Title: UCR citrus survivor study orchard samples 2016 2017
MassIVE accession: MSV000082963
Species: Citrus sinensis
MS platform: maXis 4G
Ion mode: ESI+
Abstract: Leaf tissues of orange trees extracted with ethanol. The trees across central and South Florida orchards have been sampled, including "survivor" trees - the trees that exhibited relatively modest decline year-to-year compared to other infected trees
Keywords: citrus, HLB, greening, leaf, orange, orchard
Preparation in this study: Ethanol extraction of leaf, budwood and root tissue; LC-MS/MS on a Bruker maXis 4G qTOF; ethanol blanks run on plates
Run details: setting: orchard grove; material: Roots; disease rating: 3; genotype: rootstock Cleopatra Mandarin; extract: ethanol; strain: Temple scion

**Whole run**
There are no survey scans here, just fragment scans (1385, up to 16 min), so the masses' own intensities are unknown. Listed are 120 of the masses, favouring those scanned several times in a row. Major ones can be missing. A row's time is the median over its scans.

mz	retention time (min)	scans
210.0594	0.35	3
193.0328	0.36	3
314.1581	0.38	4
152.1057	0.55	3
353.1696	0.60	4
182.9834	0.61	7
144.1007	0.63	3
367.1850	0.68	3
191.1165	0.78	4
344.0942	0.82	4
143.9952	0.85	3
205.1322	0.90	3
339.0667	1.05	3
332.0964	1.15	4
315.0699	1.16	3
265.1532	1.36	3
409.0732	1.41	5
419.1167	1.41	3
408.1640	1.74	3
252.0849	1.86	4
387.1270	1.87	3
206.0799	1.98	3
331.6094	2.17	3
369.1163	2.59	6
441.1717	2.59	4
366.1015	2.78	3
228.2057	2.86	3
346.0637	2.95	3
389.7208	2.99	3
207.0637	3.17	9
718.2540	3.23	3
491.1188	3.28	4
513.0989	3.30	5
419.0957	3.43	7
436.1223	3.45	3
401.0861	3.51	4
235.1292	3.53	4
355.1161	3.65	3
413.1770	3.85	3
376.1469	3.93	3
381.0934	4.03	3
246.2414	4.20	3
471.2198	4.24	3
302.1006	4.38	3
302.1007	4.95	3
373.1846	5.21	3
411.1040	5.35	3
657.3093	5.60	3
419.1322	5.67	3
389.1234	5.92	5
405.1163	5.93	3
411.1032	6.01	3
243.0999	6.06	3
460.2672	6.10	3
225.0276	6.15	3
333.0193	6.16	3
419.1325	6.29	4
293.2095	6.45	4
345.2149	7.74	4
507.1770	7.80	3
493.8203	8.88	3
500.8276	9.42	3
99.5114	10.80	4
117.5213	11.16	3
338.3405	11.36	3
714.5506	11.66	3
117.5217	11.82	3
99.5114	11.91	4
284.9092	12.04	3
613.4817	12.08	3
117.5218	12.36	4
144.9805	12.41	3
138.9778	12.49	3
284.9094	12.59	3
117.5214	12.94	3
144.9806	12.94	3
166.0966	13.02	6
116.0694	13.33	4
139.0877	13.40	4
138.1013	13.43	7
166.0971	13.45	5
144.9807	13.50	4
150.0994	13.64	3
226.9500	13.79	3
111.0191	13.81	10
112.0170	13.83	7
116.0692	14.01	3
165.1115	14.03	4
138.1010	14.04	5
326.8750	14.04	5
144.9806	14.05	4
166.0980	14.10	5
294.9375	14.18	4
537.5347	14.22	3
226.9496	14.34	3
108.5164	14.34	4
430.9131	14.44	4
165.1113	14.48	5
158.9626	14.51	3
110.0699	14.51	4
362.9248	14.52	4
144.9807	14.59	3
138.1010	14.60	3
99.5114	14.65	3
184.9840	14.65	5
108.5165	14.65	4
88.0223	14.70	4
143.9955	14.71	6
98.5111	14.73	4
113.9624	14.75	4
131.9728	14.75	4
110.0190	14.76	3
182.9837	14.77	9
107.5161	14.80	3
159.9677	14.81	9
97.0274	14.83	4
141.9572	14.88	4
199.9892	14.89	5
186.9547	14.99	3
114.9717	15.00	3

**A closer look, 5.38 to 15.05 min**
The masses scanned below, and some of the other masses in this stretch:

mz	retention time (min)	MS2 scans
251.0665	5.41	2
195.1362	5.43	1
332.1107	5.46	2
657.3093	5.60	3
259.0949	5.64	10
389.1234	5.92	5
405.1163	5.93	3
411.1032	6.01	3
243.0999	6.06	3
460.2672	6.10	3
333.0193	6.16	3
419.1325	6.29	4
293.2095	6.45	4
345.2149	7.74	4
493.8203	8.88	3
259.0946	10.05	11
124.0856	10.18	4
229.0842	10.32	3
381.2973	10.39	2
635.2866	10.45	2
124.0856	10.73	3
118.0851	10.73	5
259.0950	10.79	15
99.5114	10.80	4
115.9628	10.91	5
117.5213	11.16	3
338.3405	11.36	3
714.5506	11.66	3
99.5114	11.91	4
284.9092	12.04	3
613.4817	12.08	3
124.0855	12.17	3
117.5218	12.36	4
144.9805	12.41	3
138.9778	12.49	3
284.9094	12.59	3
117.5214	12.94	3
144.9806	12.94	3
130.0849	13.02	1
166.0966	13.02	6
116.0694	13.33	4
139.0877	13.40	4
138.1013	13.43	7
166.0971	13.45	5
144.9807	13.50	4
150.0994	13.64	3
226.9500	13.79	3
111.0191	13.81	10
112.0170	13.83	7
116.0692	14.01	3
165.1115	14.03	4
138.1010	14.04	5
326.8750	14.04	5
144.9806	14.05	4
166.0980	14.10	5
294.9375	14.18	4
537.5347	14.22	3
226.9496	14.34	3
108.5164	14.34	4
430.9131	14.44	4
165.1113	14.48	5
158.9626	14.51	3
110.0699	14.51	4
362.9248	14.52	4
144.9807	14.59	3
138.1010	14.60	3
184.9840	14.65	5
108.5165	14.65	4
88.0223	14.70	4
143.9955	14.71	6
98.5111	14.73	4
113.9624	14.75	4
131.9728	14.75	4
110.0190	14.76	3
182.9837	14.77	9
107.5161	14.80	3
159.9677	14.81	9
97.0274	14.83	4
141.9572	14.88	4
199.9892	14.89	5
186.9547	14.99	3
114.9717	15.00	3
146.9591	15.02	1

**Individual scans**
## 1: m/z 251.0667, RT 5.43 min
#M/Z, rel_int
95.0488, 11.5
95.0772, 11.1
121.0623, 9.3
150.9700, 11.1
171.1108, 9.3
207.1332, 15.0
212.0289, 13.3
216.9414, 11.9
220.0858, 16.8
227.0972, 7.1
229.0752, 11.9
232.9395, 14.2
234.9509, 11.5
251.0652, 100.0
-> Tentative composition C14H12NaO3+. This scan alone may not settle the call.

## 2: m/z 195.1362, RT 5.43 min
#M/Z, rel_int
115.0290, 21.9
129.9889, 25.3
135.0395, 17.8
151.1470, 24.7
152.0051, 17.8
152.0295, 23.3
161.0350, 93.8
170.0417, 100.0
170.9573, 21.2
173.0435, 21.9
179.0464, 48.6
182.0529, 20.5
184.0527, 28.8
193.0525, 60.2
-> Losses from the precursor: CO2 to 151.1470. No formula scored well. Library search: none.

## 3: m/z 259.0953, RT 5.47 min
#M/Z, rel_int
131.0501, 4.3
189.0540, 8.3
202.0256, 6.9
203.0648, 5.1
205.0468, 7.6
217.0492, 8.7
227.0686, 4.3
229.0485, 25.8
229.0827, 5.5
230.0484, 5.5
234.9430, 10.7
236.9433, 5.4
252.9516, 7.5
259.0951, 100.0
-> Tentative composition C15H15O4+.

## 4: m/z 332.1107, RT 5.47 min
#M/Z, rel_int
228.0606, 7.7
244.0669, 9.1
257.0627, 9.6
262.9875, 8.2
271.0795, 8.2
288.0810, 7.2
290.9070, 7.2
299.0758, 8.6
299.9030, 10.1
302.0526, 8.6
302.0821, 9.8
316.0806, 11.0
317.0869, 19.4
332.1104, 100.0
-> Tentative composition C17H18NO6+. This scan alone may not settle the call.

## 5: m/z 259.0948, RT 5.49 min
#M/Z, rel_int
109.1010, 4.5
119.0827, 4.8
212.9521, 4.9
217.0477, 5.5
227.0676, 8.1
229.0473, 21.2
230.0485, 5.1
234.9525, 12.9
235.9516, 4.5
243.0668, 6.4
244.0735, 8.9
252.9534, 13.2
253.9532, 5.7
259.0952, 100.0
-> Ion formula C15H15O4+; adduct and structure open. This scan alone may not settle the call.

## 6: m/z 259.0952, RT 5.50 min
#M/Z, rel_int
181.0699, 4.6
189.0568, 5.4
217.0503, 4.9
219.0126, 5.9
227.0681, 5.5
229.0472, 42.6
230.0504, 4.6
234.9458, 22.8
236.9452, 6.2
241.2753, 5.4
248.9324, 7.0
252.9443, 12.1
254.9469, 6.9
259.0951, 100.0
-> Ion formula C15H15O4+; adduct and structure open. This scan alone may not settle the call.

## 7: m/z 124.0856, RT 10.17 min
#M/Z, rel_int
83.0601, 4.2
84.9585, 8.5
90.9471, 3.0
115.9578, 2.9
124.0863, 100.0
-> Tentative composition C6H10N3+. This scan alone may not settle the call.

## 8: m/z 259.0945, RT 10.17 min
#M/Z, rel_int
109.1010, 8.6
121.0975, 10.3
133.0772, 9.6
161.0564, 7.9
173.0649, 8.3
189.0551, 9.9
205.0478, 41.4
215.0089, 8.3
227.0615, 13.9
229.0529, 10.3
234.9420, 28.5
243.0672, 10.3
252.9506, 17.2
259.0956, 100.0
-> Ion formula C15H15O4+; adduct and structure open. This scan alone may not settle the call.

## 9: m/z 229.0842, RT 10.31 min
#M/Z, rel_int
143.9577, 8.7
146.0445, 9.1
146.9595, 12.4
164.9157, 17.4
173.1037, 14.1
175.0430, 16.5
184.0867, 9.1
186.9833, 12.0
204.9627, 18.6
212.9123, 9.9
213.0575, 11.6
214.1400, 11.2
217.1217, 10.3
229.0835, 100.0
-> Ion formula C14H13O3+; adduct and structure open. This scan alone may not settle the call. Some main peaks are unassigned, so the spectrum may be mixed.

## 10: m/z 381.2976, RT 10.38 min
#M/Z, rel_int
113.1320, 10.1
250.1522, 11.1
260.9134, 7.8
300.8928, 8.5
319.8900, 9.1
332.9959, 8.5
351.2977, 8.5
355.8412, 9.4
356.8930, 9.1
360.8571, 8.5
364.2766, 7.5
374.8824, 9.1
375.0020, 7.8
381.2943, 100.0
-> Ion formula C21H42NaO4+; adduct and structure open. This ion alone may not settle the call.

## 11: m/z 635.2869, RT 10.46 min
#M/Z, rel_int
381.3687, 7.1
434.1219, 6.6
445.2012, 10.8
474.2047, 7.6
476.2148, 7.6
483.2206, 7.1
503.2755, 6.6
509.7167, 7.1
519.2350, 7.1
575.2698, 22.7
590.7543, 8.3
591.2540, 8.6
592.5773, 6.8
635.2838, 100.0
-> Ion formula C37H39N4O6+; adduct and structure open. This scan alone may not settle the call.

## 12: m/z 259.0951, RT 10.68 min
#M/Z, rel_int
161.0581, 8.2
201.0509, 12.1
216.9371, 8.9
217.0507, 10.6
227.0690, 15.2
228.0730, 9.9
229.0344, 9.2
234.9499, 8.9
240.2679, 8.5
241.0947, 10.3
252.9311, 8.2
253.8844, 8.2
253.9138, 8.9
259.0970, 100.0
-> Ion formula C15H15O4+; adduct and structure open. This scan alone may not settle the call.

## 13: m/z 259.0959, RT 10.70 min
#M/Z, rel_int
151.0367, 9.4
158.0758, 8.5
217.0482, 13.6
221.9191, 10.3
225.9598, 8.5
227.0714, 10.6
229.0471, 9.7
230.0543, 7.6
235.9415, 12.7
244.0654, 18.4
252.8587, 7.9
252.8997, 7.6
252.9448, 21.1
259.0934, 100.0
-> Losses from the precursor: C3H6 to 217.0482. No formula scored well. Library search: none.

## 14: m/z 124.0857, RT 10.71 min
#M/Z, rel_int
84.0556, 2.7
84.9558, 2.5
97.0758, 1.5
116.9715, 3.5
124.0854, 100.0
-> Tentative composition C6H10N3+. This scan alone may not settle the call.

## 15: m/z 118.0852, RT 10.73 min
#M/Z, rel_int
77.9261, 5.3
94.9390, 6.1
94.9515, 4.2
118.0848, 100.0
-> Ion formula C5H12NO2+; adduct and structure open. This scan alone may not settle the call.

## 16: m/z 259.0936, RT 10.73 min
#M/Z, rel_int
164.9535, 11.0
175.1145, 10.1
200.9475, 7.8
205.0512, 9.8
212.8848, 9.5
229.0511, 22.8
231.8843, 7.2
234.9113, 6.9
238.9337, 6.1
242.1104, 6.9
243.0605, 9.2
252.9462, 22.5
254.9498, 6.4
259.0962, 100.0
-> Tentative composition C13H16NaO4+. This scan alone may not settle the call.

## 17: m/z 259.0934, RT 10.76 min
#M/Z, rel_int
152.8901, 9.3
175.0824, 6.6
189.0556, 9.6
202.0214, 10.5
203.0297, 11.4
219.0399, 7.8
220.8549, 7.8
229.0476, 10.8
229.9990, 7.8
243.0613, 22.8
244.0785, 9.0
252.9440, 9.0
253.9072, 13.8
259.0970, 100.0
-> Losses from the precursor: C4H8 to 203.0297. No formula scored well. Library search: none.

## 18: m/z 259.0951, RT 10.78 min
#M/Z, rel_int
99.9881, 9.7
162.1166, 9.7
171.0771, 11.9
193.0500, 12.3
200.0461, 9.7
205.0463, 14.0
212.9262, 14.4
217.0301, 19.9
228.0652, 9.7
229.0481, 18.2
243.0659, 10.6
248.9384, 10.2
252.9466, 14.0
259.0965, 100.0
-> Ion formula C15H15O4+; adduct and structure open. This scan alone may not settle the call.

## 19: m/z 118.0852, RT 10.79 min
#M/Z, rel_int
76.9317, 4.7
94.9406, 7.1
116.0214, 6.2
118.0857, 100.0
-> Ion formula C5H12NO2+; adduct and structure open. This scan alone may not settle the call.

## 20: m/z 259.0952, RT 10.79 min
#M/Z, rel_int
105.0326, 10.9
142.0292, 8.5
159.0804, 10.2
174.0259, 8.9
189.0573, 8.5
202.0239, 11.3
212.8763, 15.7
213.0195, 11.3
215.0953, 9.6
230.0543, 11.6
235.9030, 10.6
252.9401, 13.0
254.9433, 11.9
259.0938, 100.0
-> Ion formula C15H15O4+; adduct and structure open. This scan alone may not settle the call.

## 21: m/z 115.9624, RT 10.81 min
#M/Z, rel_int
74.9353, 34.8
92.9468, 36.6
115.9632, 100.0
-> Likely inorganic or metal-containing ion. This scan alone may not settle the call.

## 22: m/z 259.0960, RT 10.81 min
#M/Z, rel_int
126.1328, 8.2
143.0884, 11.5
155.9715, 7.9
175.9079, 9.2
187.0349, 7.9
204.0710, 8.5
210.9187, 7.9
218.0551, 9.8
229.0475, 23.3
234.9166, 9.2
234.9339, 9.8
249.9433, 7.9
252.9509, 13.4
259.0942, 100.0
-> Tentative composition C15H15O4+.

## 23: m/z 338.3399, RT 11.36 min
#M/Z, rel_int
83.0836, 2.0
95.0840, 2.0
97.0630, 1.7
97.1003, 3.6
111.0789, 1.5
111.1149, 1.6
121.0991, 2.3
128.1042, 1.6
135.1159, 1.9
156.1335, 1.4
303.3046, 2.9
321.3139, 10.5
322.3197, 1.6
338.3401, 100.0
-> Ion C22H44NO+, likely [M+H]+ of C22H43NO; structure open. Likely class: Fatty Acyls.
Annotated peaks: 95.0840 = C7H11+; 97.1003 = C7H13+; 111.0789 = C7H11O+; 135.1159 = C10H15+; 303.3046 = C22H39+; 321.3139 = C22H41O+; 338.3401 = C22H44NO+ (precursor)

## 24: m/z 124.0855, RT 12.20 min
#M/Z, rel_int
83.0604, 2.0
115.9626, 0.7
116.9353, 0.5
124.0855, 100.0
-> Likely inorganic or metal-containing ion. This scan alone may not settle the call.

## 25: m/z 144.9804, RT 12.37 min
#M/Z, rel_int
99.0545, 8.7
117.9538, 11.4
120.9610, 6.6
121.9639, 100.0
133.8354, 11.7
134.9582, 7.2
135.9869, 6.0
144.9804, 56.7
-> Tentative composition C2H7ClO3P+. This scan alone may not settle the call. Some main peaks are unassigned, so the spectrum may be mixed.

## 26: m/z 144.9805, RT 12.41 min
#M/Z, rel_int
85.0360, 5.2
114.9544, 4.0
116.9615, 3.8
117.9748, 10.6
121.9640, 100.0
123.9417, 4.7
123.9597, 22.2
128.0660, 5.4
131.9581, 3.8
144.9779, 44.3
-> Likely inorganic or metal-containing ion.

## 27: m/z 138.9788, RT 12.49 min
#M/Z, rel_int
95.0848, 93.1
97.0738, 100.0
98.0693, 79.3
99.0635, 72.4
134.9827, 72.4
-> Likely inorganic or metal-containing ion. This scan alone may not settle the call.

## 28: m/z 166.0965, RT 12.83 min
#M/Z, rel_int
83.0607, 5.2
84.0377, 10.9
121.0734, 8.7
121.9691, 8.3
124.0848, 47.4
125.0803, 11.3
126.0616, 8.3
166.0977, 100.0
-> Tentative composition C8H12N3O+. This scan alone may not settle the call.

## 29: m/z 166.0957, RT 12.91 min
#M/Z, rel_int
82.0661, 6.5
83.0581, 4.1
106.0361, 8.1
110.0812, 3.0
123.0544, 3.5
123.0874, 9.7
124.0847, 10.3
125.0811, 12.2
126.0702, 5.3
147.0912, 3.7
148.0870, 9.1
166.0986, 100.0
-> Losses from the precursor: C2H2O to 124.0847. Small ions: 82.0661 C5H8N+. No formula scored well. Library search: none.

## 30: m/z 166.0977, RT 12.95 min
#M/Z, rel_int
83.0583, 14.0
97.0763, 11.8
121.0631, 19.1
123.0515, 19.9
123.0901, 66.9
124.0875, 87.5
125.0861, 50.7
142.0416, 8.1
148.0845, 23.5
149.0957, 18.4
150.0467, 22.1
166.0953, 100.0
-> Tentative composition C8H12N3O+. This scan alone may not settle the call.
Annotated peaks: 97.0763 = C5H9N2+; 123.0901 = C7H11N2+; 124.0875 = C6H10N3+; 166.0953 = C8H12N3O+ (precursor)

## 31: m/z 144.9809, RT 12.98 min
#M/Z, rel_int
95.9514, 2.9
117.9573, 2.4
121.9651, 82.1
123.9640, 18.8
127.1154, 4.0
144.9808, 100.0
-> Likely inorganic or metal-containing ion. This scan alone may not settle the call.

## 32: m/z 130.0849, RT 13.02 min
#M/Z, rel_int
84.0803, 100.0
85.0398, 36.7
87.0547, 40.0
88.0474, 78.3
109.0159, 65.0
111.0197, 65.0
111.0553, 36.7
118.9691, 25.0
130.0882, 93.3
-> Tentative composition C6H12NO2+. This scan alone may not settle the call.

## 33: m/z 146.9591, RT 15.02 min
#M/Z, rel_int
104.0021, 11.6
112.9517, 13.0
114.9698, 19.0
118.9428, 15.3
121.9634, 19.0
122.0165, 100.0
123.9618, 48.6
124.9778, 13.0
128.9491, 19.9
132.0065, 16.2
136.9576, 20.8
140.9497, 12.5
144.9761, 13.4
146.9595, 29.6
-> Losses from the precursor: H2O to 128.9491. No formula scored well. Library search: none.

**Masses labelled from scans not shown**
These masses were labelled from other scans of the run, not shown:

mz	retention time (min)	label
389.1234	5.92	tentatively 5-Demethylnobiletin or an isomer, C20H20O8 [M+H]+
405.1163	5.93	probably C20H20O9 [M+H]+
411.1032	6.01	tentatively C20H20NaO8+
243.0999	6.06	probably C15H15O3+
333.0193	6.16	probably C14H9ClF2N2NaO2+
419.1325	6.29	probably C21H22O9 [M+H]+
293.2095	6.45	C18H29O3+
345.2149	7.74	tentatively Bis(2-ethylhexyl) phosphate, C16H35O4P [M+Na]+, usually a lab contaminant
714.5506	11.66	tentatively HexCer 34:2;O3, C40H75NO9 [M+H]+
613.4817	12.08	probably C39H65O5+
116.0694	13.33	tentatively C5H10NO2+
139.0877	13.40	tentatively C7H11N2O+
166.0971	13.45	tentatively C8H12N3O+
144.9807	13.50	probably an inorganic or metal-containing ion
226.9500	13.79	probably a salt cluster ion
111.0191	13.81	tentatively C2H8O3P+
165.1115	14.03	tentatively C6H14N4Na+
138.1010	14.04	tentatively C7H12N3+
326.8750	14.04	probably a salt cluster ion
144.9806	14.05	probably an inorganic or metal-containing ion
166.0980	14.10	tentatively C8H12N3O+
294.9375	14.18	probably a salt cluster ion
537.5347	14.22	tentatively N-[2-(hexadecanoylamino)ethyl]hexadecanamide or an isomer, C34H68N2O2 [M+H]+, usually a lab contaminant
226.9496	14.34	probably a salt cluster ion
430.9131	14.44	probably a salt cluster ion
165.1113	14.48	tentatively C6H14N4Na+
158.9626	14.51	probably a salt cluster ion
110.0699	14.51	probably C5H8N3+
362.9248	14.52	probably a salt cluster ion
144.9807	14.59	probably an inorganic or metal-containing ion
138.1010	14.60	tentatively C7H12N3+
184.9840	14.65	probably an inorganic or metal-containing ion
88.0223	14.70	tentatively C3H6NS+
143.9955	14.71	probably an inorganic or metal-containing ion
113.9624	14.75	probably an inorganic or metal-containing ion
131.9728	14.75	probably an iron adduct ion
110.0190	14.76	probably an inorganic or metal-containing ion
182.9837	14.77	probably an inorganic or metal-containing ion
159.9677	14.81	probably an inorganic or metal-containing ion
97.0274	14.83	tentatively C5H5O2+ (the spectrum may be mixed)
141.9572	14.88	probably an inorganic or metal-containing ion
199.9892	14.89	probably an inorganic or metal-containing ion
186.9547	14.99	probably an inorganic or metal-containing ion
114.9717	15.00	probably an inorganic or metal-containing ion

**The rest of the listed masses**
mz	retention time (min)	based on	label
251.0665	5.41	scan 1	tentatively C14H12NaO3+
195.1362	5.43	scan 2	unassigned
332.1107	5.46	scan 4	tentatively C17H18NO6+
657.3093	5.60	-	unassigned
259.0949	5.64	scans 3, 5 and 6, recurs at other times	tentatively C15H15O4+ (perhaps background, or a peak's tail)
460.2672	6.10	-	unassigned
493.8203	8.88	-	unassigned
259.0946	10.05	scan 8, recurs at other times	probably C15H15O4+ (perhaps background, or a peak's tail)
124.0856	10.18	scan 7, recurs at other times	tentatively C6H10N3+ (perhaps background, or a peak's tail)
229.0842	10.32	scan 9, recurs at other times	probably C14H13O3+ (the spectrum may be mixed) (perhaps background, or a peak's tail)
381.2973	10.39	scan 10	probably C21H42NaO4+
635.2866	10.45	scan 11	probably C37H39N4O6+
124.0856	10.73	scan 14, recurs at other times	tentatively C6H10N3+ (perhaps background, or a peak's tail)
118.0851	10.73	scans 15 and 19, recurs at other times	probably C5H12NO2+ (perhaps background, or a peak's tail)
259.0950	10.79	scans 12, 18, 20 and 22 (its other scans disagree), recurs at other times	probably C15H15O4+ (perhaps background, or a peak's tail)
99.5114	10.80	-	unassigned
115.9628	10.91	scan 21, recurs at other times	probably an inorganic or metal-containing ion (perhaps background, or a peak's tail)
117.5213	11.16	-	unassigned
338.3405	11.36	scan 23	probably C22H43NO [M+H]+
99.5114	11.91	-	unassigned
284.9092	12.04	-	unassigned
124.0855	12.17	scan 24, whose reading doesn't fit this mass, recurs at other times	unassigned (perhaps background, or a peak's tail)
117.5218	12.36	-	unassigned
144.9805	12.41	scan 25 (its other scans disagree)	tentatively C2H7ClO3P+ (the spectrum may be mixed)
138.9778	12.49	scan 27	probably an inorganic or metal-containing ion
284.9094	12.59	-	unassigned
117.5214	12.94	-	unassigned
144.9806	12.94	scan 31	probably an inorganic or metal-containing ion
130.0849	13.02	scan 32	tentatively C6H12NO2+
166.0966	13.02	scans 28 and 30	tentatively C8H12N3O+
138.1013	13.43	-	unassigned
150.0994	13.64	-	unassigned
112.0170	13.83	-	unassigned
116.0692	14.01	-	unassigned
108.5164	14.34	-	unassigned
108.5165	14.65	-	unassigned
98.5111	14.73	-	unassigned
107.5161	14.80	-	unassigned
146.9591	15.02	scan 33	unassigned